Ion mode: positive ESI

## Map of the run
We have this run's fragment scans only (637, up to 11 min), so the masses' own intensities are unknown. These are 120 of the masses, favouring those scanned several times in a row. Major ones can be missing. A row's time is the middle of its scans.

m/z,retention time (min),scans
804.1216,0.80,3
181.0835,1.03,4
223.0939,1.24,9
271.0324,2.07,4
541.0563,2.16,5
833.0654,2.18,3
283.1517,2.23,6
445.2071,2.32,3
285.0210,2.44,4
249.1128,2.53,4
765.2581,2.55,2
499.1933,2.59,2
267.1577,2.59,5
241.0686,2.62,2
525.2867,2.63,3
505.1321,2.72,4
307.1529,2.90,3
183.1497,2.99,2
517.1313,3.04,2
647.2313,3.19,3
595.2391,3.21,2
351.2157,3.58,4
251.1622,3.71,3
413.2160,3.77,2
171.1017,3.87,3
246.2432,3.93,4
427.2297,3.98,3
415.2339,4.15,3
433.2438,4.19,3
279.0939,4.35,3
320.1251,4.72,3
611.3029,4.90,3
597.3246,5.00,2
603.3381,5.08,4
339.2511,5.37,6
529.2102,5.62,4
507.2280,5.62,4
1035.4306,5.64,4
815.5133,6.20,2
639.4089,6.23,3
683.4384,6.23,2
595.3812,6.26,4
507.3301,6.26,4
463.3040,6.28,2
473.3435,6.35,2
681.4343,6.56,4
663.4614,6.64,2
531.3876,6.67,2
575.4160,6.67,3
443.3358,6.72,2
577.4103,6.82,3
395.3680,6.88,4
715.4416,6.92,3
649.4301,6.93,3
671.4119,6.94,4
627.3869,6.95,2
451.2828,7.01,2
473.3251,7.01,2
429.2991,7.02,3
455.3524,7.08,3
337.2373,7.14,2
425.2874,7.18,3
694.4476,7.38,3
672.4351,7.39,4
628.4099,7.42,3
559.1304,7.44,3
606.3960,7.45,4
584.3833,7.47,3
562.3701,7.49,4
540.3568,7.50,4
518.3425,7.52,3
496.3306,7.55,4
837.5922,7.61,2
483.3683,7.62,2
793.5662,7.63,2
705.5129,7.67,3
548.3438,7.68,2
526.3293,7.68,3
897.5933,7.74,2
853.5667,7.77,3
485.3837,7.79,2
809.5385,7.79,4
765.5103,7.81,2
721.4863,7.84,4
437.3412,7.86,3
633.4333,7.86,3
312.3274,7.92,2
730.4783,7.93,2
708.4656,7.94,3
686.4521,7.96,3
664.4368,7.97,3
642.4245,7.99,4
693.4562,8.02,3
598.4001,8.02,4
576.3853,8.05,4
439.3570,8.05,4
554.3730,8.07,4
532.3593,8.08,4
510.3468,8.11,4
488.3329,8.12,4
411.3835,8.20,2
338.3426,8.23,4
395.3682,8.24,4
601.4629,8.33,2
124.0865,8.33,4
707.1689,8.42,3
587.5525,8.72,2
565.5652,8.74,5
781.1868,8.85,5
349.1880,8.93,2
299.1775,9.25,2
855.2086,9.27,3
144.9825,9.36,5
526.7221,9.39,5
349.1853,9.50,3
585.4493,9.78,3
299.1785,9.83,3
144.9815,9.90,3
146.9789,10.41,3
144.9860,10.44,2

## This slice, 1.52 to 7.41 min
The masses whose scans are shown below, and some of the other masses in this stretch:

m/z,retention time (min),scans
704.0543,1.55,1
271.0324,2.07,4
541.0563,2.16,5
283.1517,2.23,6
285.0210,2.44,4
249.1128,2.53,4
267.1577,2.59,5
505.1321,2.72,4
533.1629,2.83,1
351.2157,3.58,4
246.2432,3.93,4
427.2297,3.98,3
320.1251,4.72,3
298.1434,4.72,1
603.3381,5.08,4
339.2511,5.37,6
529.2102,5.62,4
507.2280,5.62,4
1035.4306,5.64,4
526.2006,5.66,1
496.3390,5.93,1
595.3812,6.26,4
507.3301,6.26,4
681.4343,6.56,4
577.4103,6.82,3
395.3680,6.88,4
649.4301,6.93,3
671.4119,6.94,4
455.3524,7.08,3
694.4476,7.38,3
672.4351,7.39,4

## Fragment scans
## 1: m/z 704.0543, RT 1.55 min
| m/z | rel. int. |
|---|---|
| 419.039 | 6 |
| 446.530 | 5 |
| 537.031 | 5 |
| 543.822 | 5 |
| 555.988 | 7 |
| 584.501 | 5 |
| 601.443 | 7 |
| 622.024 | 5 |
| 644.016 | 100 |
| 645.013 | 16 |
Best formula C18H20F3N3O23 as [M+H]+; not identified further.
Peak assignments:
644.016 = C17H17F3NO22+ (loss of CH4N2O)
645.013 = C16H16F3N2O22+ (loss of C2H5NO)

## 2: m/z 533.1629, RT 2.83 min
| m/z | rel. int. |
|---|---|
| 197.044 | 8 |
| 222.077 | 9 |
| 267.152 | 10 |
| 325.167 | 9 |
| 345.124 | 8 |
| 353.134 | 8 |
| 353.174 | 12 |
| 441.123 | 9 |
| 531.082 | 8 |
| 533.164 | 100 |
Composition C24H30NaO12+; not identified further. Another ion of the same compound would help confirm this.

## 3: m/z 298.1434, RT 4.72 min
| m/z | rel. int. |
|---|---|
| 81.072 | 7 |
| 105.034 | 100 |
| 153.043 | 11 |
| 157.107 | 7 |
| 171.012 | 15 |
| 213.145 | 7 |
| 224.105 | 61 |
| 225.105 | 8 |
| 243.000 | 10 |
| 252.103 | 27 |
[M+H]+ of C18H19NO3; best candidate, uncertain: Ethyl 2-benzamido-3-phenylpropanoate, CCOC(=O)C(Cc1ccccc1)NC(=O)c1ccccc1. Confidence 0.64.
Possible structures for C18H19NO3 [M+H]+ (probability):
0.64 Ethyl 2-benzamido-3-phenylpropanoate, CCOC(=O)C(Cc1ccccc1)NC(=O)c1ccccc1
0.36 other
Peak assignments:
105.034 = C7H5O+
153.043 = C7H7NO3+•

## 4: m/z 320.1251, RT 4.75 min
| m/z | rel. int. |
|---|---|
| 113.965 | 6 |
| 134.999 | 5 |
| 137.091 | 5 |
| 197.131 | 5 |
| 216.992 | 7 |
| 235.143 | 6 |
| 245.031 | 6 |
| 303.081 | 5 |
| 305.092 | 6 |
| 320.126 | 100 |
Elutes with scan 3, and together they fit one molecule, C18H19NO3, as [M+H]+ there and [M+Na]+ here. So this ion is probably C18H19NNaO3+.

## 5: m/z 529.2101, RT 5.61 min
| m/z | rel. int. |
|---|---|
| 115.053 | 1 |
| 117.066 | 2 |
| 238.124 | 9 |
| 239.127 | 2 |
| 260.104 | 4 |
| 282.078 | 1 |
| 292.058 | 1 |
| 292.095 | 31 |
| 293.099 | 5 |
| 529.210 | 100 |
[M+Na]+ of C32H30N2O4: Asperphenamate, O=C(NC(COC(=O)C(Cc1ccccc1)NC(=O)c1ccccc1)Cc1ccccc1)c1ccccc1. Confidence 0.95. Likely class: Carboxylic acids and derivatives.
Possible structures for C32H30N2O4 [M+Na]+ (probability):
0.95 Asperphenamate, O=C(NC(COC(=O)C(Cc1ccccc1)NC(=O)c1ccccc1)Cc1ccccc1)c1ccccc1
0.05 other
Peak assignments:
117.066 = C4H9N2O2+
260.104 = C16H15NNaO+
292.095 = C18H14NO3+
529.210 = C32H30N2NaO4+ (precursor)

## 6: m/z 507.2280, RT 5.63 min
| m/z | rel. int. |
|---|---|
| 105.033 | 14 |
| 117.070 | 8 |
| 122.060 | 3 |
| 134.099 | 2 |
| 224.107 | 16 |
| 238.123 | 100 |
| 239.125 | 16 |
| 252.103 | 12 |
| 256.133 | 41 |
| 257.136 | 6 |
Elutes with scan 5, and together they fit one molecule, C32H30N2O4, as [M+Na]+ there and [M+H]+ here. Putatively Asperphenamate (C32H30N2O4, [M+H]+): O=C(NC(COC(=O)C(Cc1ccccc1)NC(=O)c1ccccc1)Cc1ccccc1)c1ccccc1.
Peak assignments:
105.033 = C7H5O+ benzoyl
117.070 = C9H9+
122.060 = C7H8NO+ (piece *NC(=O)c1ccccc1)
224.107 = C15H14NO+ (piece *C(Cc1ccccc1)NC(=O)c1ccccc1)
238.123 = C16H16NO+ (piece *CC(Cc1ccccc1)NC(=O)c1ccccc1)
256.133 = C16H18NO2+

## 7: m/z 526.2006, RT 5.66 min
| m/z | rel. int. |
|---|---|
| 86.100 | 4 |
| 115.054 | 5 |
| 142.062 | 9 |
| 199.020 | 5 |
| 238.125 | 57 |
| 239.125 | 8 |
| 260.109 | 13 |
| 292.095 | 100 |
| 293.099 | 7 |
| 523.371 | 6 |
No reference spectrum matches. Candidate ion formulas, none certain: C27H32N3O6S+, score 0.15.

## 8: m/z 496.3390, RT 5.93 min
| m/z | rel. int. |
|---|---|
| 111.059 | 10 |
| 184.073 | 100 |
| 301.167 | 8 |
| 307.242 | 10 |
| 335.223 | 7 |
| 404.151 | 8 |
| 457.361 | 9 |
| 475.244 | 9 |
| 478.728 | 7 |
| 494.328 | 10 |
Composition C24H51NO7P+; not identified further. Confidence 0.91.
Peak assignments:
184.073 = C5H15NO4P+

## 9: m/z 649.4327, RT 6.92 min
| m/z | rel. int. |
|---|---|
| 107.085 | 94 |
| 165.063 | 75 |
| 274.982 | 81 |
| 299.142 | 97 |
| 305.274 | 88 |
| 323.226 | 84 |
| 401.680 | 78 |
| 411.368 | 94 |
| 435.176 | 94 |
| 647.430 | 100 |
Best ion formula, uncertain: C37H61O9+. Another ion of the same compound would help confirm this.

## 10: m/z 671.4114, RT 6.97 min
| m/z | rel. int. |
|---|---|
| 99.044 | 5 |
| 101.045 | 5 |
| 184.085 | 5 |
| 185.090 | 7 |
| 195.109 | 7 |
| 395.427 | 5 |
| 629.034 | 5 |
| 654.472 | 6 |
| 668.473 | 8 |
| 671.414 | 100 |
Best ion formula, uncertain: C37H60NaO9+. A better scan would help confirm this.

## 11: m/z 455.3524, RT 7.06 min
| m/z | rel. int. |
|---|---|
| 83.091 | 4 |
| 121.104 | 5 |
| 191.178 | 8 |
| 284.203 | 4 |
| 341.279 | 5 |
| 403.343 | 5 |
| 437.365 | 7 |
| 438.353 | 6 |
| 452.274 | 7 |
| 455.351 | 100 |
Best ion formula, uncertain: C30H47O3+.

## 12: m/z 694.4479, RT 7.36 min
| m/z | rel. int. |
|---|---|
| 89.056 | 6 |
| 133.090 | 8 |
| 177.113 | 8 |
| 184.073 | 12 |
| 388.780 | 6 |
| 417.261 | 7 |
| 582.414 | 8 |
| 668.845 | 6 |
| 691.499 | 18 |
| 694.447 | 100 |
[M+H]+ of PC 30:6, C38H64NO8P (rule-based lipid annotation).
Peak assignments:
184.073 = C5H15NO4P+
694.447 = C38H65NO8P+ (precursor)

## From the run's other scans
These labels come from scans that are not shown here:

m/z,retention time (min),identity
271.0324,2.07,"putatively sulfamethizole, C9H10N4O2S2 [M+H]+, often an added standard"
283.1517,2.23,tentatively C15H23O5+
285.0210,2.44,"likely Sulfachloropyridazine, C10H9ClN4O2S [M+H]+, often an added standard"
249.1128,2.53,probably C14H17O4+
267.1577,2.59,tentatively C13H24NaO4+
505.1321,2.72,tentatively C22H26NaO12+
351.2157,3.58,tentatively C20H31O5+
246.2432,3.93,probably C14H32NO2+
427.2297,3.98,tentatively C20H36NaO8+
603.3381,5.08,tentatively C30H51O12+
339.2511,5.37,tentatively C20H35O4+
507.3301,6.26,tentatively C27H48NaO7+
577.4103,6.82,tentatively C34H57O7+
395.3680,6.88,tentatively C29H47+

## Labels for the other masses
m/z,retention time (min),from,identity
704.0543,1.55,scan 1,probably C18H20F3N3O23 [M+H]+
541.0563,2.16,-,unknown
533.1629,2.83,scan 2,probably C24H30NaO12+
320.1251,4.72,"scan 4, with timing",probably [M+Na]+ of the molecule that gives 298.1434 (tentatively Ethyl 2-benzamido-3-phenylpropanoate)
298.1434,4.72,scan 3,"tentatively Ethyl 2-benzamido-3-phenylpropanoate, C18H19NO3 [M+H]+"
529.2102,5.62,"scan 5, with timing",probably [M+Na]+ of the molecule that gives 507.2280 (putatively Asperphenamate)
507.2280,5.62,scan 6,"putatively Asperphenamate, C32H30N2O4 [M+H]+"
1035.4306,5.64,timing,probably [2M+Na]+ of the molecule that gives 507.2280 (putatively Asperphenamate)
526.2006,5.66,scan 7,unknown
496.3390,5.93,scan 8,C24H51NO7P+
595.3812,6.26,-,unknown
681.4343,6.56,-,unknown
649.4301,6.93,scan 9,tentatively C37H61O9+
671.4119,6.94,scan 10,tentatively C37H60NaO9+
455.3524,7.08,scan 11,tentatively C30H47O3+
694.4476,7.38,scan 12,"PC 30:6, C38H64NO8P [M+H]+, though it lies in a PEG-type series"
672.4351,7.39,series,"probably a PEG-type polymer or detergent, one of a series 44.026 Da apart in neutral mass"

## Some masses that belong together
- At 4.72 min, 2 masses probably come from one molecule, tentatively Ethyl 2-benzamido-3-phenylpropanoate (C18H19NO3): 298.1434 [M+H]+ and 320.1251 [M+Na]+.
- At 5.62 min, 3 masses probably come from one molecule, putatively Asperphenamate (C32H30N2O4): 507.2280 [M+H]+, 529.2102 [M+Na]+ and 1035.4306 [2M+Na]+.